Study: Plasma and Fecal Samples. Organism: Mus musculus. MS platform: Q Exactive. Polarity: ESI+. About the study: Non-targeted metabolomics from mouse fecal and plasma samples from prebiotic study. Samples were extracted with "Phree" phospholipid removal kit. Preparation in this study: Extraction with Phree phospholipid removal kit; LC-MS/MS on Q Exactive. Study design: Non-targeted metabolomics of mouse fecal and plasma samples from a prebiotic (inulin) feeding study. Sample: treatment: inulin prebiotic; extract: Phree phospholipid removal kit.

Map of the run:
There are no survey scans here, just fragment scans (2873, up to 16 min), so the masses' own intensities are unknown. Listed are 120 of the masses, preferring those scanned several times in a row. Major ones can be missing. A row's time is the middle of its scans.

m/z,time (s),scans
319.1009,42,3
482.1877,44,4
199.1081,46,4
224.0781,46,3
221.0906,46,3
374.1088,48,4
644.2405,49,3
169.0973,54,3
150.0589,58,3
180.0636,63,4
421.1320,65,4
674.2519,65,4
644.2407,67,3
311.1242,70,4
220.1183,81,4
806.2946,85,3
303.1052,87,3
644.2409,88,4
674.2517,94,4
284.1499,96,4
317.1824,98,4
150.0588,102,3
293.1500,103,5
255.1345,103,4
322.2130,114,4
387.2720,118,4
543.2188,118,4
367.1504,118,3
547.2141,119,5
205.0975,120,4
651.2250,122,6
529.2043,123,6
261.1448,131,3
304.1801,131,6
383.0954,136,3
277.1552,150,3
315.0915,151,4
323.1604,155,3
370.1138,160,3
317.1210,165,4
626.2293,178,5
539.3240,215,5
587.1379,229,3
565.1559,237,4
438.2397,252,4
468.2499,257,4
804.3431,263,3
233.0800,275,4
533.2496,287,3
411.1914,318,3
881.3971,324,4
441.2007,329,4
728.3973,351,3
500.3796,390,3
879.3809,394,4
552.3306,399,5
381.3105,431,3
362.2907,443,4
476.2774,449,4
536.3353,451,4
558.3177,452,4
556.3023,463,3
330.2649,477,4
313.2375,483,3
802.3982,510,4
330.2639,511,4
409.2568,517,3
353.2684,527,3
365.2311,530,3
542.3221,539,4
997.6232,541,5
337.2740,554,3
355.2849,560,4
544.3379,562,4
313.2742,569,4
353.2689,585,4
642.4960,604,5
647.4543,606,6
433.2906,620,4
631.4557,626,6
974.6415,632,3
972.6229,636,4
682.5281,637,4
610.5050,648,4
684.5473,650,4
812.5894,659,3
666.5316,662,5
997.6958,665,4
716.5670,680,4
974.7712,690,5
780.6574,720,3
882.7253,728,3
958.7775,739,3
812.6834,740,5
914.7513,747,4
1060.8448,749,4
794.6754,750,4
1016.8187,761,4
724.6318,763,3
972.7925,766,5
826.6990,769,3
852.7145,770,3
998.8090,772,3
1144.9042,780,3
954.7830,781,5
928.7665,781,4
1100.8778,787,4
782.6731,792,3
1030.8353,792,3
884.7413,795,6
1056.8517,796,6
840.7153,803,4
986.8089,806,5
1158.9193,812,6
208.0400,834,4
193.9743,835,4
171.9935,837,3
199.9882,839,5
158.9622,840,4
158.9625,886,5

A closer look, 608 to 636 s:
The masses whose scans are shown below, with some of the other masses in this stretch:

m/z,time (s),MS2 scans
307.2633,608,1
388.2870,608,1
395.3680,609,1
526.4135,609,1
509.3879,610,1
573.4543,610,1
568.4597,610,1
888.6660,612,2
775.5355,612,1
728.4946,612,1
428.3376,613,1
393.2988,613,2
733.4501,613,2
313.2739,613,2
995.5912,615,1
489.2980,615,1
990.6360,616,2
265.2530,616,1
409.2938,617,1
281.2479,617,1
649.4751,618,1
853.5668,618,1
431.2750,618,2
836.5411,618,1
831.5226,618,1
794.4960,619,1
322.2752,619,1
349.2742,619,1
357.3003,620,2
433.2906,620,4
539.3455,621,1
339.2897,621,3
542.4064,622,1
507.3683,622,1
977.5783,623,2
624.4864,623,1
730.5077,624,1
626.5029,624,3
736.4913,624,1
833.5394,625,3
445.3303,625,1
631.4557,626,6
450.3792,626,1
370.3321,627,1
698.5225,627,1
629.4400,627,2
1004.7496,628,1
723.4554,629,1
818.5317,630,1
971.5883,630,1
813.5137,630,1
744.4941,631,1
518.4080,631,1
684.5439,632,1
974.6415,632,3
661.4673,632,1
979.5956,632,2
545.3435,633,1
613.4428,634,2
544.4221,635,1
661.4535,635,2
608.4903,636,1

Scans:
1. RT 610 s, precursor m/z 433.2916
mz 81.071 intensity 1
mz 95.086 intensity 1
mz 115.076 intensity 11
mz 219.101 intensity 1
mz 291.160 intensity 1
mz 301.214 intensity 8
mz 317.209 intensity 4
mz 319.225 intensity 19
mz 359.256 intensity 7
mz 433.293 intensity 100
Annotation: Tentative composition C24H42NaO5+. Another ion of the same compound would help confirm this.
Peak assignments:
81.071 = C6H9+
95.086 = C7H11+
115.076 = C6H11O2+
219.101 = C13H15O3+
301.214 = C18H30NaO2+ (loss of C6H12O3)
317.209 = C18H30NaO3+ (loss of C6H12O2)
319.225 = C18H32NaO3+ (loss of C6H10O2)
359.256 = C21H36NaO3+ (loss of C3H6O2)
433.293 = precursor

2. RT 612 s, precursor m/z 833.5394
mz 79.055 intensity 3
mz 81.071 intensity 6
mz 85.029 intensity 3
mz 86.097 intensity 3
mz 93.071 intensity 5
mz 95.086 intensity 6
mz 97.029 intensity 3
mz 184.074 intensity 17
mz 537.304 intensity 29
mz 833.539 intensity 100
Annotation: By mass alone: 97.029 C5H5O2+, 95.086 C7H11+, 93.071 C7H9+, 86.097 C5H12N+, 85.029 C4H5O2+, 81.071 C6H9+, 79.055 C6H7+.

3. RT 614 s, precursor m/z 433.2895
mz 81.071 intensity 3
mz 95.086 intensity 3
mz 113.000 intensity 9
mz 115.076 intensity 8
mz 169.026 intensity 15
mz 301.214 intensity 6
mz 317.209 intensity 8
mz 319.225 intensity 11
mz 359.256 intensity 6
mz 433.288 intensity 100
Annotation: By mass alone: 115.076 C6H11O2+, 95.086 C7H11+, 81.071 C6H9+.

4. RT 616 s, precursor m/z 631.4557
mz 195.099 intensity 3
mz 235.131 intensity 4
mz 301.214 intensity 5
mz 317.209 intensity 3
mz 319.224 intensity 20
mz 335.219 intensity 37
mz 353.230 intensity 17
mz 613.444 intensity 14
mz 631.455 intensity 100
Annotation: C36H64NaO7+; most likely C36H64O7 as [M+Na]+. No structure assigned. Likely class: Fatty Acyls.
Peak assignments:
195.099 = C9H16NaO3+
235.131 = C12H20NaO3+
301.214 = C18H30NaO2+
317.209 = C18H30NaO3+
319.224 = C18H32NaO3+
335.219 = C18H32NaO4+
353.230 = C18H34NaO5+
613.444 = C36H62NaO6+ (loss of H2O)
631.455 = precursor

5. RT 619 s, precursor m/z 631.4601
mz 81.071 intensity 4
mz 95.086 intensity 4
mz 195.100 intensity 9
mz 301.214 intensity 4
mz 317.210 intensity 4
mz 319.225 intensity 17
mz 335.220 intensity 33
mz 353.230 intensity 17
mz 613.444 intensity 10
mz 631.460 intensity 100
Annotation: By mass alone: 95.086 C7H11+, 81.071 C6H9+.

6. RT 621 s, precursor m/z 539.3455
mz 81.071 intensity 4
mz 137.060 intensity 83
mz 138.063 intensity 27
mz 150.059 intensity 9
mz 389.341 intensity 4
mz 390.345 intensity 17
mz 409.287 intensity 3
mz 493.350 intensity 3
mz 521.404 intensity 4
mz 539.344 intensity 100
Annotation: Formula candidates: C27H47N4O7+, score 0.08.

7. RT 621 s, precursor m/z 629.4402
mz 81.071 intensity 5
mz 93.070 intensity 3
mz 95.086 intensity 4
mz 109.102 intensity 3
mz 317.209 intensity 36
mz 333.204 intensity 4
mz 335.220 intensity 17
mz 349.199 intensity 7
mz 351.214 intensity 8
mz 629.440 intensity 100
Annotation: C36H62NaO7+; most likely C36H62O7 as [M+Na]+. No structure assigned.
Peak assignments:
81.071 = C6H9+
93.070 = C7H9+
95.086 = C7H11+
109.102 = C8H13+
317.209 = C18H30NaO3+
333.204 = C18H30NaO4+
335.220 = C18H32NaO4+
349.199 = C18H30NaO5+
351.214 = C18H32NaO5+
629.440 = precursor

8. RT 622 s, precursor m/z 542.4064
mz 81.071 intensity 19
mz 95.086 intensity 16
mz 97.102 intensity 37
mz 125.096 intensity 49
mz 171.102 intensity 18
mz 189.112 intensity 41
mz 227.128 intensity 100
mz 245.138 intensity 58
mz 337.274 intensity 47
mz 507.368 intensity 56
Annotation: Tentative composition C30H56NO7+.
Peak assignments:
81.071 = C6H9+
95.086 = C7H11+
97.102 = C7H13+
125.096 = C8H13O+
171.102 = C9H15O3+
189.112 = C9H17O4+
227.128 = C12H19O4+
245.138 = C12H21O5+
337.274 = C21H37O3+
507.368 = C30H51O6+ (loss of H2O + NH3)

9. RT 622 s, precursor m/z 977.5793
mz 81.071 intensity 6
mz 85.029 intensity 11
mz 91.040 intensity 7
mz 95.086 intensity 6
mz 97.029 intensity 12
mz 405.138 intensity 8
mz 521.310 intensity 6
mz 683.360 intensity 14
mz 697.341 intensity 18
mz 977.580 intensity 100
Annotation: By mass alone: 97.029 C5H5O2+, 95.086 C7H11+, 91.040 C3H7O3+, 85.029 C4H5O2+, 81.071 C6H9+.

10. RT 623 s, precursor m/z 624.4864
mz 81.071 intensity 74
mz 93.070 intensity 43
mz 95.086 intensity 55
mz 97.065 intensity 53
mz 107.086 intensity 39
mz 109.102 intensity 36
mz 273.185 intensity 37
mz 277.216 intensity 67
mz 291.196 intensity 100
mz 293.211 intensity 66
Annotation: Appears at about the same time as scan 7, and the two masses fit one molecule, C36H62O7, as [M+Na]+ there and [M+NH4]+ here. So this ion is probably C36H66NO7+.
Peak assignments:
81.071 = C6H9+
93.070 = C7H9+
95.086 = C7H11+
97.065 = C6H9O+
107.086 = C8H11+
109.102 = C8H13+
273.185 = C18H25O2+
277.216 = C18H29O2+
291.196 = C18H27O3+
293.211 = C18H29O3+

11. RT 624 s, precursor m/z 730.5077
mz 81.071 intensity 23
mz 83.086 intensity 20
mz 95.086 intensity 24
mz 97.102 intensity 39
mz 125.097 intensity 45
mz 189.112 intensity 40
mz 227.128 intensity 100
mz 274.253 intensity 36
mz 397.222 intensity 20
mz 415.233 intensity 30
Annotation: By mass alone: 125.097 C8H13O+, 97.102 C7H13+, 95.086 C7H11+, 83.086 C6H11+, 81.071 C6H9+. Formula candidates: C39H72NO11+, score 0.16.

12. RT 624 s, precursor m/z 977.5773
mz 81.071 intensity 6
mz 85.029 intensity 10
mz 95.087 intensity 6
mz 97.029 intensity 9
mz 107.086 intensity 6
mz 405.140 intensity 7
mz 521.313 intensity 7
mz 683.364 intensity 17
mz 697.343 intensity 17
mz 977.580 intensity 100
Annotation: By mass alone: 107.086 C8H11+, 97.029 C5H5O2+, 95.087 C7H11+, 85.029 C4H5O2+, 81.071 C6H9+.

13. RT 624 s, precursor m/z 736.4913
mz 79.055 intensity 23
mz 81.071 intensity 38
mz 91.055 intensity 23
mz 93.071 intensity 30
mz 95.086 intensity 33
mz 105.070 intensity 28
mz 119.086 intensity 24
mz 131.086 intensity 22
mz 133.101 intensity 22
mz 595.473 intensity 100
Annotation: PE 36:6, C41H70NO8P, [M+H]+; phosphatidylethanolamine by its class-specific fragments.
Peak assignments:
79.055 = C6H7+
81.071 = C6H9+
91.055 = C7H7+
93.071 = C7H9+
95.086 = C7H11+
105.070 = C8H9+
119.086 = C9H11+
131.086 = C10H11+
133.101 = C10H13+
595.473 = C39H63O4+ (loss of C2H8NO4P)

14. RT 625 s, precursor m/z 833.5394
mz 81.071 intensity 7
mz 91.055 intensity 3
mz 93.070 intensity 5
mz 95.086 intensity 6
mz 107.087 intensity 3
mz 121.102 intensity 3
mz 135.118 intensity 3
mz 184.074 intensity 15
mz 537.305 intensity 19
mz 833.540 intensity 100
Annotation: By mass alone: 135.118 C10H15+, 121.102 C9H13+, 107.087 C8H11+, 95.086 C7H11+, 93.070 C7H9+, 81.071 C6H9+.

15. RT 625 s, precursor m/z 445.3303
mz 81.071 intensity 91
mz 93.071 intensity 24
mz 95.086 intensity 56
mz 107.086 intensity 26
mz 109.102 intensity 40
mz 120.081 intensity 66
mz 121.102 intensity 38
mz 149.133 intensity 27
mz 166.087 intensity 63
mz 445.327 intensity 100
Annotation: By mass alone: 149.133 C11H17+, 121.102 C9H13+, 120.081 C8H10N+, 109.102 C8H13+, 107.086 C8H11+, 95.086 C7H11+, 93.071 C7H9+, 81.071 C6H9+. Often a marker: 120.081 (phenylalanine immonium); isomers are possible. Formula candidates: C22H46N4O3P+, score 0.15.

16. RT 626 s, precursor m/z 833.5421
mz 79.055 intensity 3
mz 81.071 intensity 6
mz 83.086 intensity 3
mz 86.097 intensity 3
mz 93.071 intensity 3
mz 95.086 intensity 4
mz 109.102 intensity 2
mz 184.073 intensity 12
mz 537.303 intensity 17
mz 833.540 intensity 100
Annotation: By mass alone: 109.102 C8H13+, 95.086 C7H11+, 93.071 C7H9+, 86.097 C5H12N+, 83.086 C6H11+, 81.071 C6H9+, 79.055 C6H7+.

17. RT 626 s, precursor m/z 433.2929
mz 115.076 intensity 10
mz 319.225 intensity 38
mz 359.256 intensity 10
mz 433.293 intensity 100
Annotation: By mass alone: 115.076 C6H11O2+. Formula candidates: C24H42NaO5+, score 0.24.

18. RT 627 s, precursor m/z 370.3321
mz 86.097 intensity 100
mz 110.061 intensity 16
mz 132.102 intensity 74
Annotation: C22H44NO3+; most likely C22H43NO3 as [M+H]+. No structure assigned. Likely class: Carboxylic acids and derivatives.
Peak assignments:
86.097 = C5H12N+
110.061 = C6H8NO+
132.102 = C6H14NO2+

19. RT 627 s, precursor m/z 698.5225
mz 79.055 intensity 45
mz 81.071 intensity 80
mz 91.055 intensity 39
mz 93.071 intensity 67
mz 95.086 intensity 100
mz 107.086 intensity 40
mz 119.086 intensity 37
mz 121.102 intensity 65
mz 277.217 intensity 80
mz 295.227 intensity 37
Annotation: Tentative composition C39H72NO9+.
Peak assignments:
79.055 = C6H7+
81.071 = C6H9+
91.055 = C7H7+
93.071 = C7H9+
95.086 = C7H11+
107.086 = C8H11+
119.086 = C9H11+
121.102 = C9H13+
277.217 = C18H29O2+
295.227 = C18H31O3+

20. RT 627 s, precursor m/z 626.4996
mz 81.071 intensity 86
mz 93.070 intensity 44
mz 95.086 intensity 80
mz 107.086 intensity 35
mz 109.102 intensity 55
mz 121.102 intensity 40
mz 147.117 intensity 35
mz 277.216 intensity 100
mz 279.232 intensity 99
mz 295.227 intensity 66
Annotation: C36H68NO7+; most likely C36H64O7 as [M+NH4]+. No structure assigned. Likely class: Fatty Acyls.
Peak assignments:
81.071 = C6H9+
93.070 = C7H9+
95.086 = C7H11+
107.086 = C8H11+
109.102 = C8H13+
121.102 = C9H13+
147.117 = C11H15+
277.216 = C18H29O2+
279.232 = C18H31O2+
295.227 = C18H31O3+

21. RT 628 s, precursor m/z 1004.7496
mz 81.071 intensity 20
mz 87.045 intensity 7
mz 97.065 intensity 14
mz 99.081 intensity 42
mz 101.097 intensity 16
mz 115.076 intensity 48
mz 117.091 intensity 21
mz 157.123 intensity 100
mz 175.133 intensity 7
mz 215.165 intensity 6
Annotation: By mass alone: 117.091 C6H13O2+, 115.076 C6H11O2+, 101.097 C6H13O+, 99.081 C6H11O+, 97.065 C6H9O+, 87.045 C4H7O2+, 81.071 C6H9+.

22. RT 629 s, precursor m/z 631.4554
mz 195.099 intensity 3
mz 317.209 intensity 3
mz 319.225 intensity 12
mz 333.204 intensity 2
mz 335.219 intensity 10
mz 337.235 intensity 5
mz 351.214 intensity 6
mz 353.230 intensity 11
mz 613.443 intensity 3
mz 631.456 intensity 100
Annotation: C36H64NaO7+; most likely C36H64O7 as [M+Na]+. No structure assigned. A better scan would help confirm this.
Peak assignments:
195.099 = C9H16NaO3+
317.209 = C18H30NaO3+
319.225 = C18H32NaO3+
333.204 = C18H30NaO4+
335.219 = C18H32NaO4+
337.235 = C18H34NaO4+
351.214 = C18H32NaO5+
353.230 = C18H34NaO5+
613.443 = C36H62NaO6+ (loss of H2O)
631.456 = precursor

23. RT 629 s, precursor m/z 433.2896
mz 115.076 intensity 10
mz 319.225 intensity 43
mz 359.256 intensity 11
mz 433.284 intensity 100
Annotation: By mass alone: 115.076 C6H11O2+. Formula candidates: C21H41N2O7+, score 0.11.

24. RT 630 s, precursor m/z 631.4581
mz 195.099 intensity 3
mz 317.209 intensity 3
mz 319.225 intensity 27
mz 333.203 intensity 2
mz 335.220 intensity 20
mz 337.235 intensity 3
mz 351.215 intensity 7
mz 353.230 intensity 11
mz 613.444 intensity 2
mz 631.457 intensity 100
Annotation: C36H64NaO7+; most likely C36H64O7 as [M+Na]+. No structure assigned.
Peak assignments:
195.099 = C9H16NaO3+
317.209 = C18H30NaO3+
319.225 = C18H32NaO3+
333.203 = C18H30NaO4+
335.220 = C18H32NaO4+
337.235 = C18H34NaO4+
351.215 = C18H32NaO5+
353.230 = C18H34NaO5+
613.444 = C36H62NaO6+ (loss of H2O)
631.457 = precursor

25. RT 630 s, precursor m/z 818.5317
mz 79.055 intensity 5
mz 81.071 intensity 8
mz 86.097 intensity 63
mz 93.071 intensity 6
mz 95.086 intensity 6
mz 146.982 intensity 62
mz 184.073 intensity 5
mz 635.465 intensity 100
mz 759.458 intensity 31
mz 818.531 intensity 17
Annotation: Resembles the [M+Na]+ spectrum of PC 36:4 (m/z 804.5514); the precursor differs by +O -H2. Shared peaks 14, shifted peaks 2. That gives C44H78NO9P ([M+Na]+). Likely change: CH2 oxidized to a carbonyl. The scaffold is a hypothesis.
Peak assignments:
79.055 = C6H7+
81.071 = C6H9+
86.097 = C5H12N+
93.071 = C7H9+
95.086 = C7H11+
146.982 = C2H5NaO4P+
759.458 = C41H69NaO9P+ (loss of C3H9N)
818.531 = precursor

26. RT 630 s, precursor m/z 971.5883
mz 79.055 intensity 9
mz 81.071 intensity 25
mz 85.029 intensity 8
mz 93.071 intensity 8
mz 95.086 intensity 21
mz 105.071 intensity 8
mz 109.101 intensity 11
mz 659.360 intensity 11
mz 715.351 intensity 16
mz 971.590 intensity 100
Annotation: By mass alone: 109.101 C8H13+, 105.071 C8H9+, 95.086 C7H11+, 93.071 C7H9+, 85.029 C4H5O2+, 81.071 C6H9+, 79.055 C6H7+.

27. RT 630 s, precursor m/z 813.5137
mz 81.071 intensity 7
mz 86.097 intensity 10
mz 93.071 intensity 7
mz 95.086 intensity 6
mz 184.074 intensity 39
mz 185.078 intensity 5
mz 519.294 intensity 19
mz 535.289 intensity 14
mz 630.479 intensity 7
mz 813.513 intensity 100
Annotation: By mass alone: 95.086 C7H11+, 93.071 C7H9+, 86.097 C5H12N+, 81.071 C6H9+.

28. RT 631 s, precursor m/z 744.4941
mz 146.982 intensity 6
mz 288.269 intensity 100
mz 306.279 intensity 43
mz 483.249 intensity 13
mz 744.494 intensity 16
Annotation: Tentative composition C41H72NNaO7P+. Another ion of the same compound would help confirm this.
Peak assignments:
146.982 = C2H5NaO4P+
288.269 = C20H34N+
306.279 = C20H36NO+
483.249 = C23H41NaO7P+
744.494 = precursor

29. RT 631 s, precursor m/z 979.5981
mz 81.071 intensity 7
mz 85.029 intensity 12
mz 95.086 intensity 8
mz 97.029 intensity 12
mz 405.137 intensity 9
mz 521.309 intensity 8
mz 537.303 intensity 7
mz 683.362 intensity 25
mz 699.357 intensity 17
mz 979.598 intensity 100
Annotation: By mass alone: 97.029 C5H5O2+, 95.086 C7H11+, 85.029 C4H5O2+, 81.071 C6H9+.

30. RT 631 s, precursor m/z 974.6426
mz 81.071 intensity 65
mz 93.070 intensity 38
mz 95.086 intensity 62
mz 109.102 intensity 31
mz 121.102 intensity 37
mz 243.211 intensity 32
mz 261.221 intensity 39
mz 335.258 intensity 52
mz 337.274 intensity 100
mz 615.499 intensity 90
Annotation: By mass alone: 121.102 C9H13+, 109.102 C8H13+, 95.086 C7H11+, 93.070 C7H9+, 81.071 C6H9+.

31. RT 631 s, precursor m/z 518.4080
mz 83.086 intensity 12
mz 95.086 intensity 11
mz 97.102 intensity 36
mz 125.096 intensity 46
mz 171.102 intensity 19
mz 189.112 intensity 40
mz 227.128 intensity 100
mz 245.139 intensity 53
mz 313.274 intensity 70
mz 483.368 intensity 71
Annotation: Tentative composition C28H56NO7+.
Peak assignments:
83.086 = C6H11+
95.086 = C7H11+
97.102 = C7H13+
125.096 = C8H13O+
171.102 = C9H15O3+
189.112 = C9H17O4+
227.128 = C12H19O4+
245.139 = C12H21O5+
313.274 = C19H37O3+
483.368 = C28H51O6+ (loss of H2O + NH3)

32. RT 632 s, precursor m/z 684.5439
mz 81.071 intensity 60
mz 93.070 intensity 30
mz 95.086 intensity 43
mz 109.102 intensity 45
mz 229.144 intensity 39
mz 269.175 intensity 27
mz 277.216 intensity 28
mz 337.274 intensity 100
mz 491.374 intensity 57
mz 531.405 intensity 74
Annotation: By mass alone: 109.102 C8H13+, 95.086 C7H11+, 93.070 C7H9+, 81.071 C6H9+.

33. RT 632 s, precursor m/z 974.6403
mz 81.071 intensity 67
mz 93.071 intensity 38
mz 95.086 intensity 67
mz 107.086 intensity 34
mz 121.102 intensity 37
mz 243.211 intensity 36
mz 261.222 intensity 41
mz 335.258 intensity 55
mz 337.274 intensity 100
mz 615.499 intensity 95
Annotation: By mass alone: 121.102 C9H13+, 107.086 C8H11+, 95.086 C7H11+, 93.071 C7H9+, 81.071 C6H9+.

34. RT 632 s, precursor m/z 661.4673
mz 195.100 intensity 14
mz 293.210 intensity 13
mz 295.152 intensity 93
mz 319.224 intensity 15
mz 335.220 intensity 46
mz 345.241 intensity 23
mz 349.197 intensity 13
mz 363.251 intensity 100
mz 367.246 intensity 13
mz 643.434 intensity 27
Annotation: Unassigned.

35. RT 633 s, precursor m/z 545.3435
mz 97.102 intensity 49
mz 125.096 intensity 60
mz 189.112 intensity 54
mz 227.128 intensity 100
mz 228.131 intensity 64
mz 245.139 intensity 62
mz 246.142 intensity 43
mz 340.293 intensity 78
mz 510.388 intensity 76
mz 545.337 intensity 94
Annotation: By mass alone: 125.096 C8H13O+, 97.102 C7H13+.

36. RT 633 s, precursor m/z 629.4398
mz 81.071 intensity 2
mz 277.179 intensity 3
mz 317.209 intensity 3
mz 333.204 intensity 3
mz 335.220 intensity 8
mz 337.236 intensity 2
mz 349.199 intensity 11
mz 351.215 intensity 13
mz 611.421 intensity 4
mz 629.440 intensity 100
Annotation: Tentative composition C36H62NaO7+. A better scan would help confirm this.
Peak assignments:
81.071 = C6H9+
277.179 = C15H26NaO3+
317.209 = C18H30NaO3+
333.204 = C18H30NaO4+
335.220 = C18H32NaO4+
337.236 = C18H34NaO4+
349.199 = C18H30NaO5+
351.215 = C18H32NaO5+
629.440 = precursor

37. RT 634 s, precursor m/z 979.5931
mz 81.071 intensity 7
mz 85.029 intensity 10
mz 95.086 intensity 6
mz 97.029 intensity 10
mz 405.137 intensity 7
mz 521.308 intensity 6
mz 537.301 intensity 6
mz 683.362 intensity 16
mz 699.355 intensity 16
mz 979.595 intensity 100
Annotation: By mass alone: 97.029 C5H5O2+, 95.086 C7H11+, 85.029 C4H5O2+, 81.071 C6H9+.

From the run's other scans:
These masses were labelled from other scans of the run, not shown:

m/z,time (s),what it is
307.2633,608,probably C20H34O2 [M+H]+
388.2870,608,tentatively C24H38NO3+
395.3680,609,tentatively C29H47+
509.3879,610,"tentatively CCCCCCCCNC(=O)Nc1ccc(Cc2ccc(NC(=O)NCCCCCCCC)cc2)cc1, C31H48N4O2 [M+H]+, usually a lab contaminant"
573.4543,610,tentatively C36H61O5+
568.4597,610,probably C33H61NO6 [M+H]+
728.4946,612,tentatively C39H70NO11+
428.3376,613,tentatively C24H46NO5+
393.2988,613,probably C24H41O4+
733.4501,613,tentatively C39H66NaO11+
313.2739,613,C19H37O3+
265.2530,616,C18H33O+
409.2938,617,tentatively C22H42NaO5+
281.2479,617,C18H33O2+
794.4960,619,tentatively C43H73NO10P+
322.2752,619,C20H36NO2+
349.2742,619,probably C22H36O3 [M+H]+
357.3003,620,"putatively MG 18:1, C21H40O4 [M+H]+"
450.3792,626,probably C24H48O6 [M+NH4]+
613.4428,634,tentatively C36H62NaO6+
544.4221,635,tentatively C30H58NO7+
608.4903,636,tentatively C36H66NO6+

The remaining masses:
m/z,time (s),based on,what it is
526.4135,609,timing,"probably [M+NH4]+ of the molecule that gives 509.3879 (C31H48N4O2), usually a lab contaminant"
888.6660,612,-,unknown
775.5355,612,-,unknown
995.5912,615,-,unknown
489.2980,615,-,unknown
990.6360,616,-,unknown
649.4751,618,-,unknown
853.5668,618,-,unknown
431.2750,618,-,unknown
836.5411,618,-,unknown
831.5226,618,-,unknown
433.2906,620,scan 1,tentatively C24H42NaO5+
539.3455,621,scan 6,unknown
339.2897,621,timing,probably [M+H-H2O]+ of the molecule that gives 357.3003 (putatively MG 18:1)
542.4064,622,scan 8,tentatively C30H56NO7+
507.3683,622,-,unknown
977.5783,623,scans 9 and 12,unknown
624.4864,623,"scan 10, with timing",probably [M+NH4]+ of the molecule that gives 629.4400 (C36H62O7)
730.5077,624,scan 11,unknown
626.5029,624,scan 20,probably C36H64O7 [M+NH4]+
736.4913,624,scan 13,"PE 36:6, C41H70NO8P [M+H]+"
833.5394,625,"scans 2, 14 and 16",unknown
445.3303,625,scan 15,unknown
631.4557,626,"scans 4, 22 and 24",probably C36H64O7 [M+Na]+
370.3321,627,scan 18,probably C22H43NO3 [M+H]+
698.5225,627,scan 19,tentatively C39H72NO9+
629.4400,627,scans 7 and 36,probably C36H62O7 [M+Na]+
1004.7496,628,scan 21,unknown
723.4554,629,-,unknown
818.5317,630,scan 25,probably C44H78NO9P [M+Na]+
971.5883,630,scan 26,unknown
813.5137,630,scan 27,unknown
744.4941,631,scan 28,tentatively C41H72NNaO7P+
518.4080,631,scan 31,tentatively C28H56NO7+
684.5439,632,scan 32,unknown
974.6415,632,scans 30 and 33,unknown
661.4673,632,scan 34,unknown
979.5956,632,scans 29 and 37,unknown
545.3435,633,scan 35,unknown
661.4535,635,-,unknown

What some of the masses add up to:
- At 610 s, 2 masses probably come from one molecule, tentatively CCCCCCCCNC(=O)Nc1ccc(Cc2ccc(NC(=O)NCCCCCCCC)cc2)cc1 (C31H48N4O2), usually a lab contaminant: 509.3879 [M+H]+ and 526.4135 [M+NH4]+.
- At 620 s, 2 masses probably come from one molecule, putatively MG 18:1 (C21H40O4): 357.3003 [M+H]+ and 339.2897 [M+H-H2O]+.
- At 627 s, 2 masses probably come from one molecule, C36H62O7: 629.4400 [M+Na]+ and 624.4864 [M+NH4]+.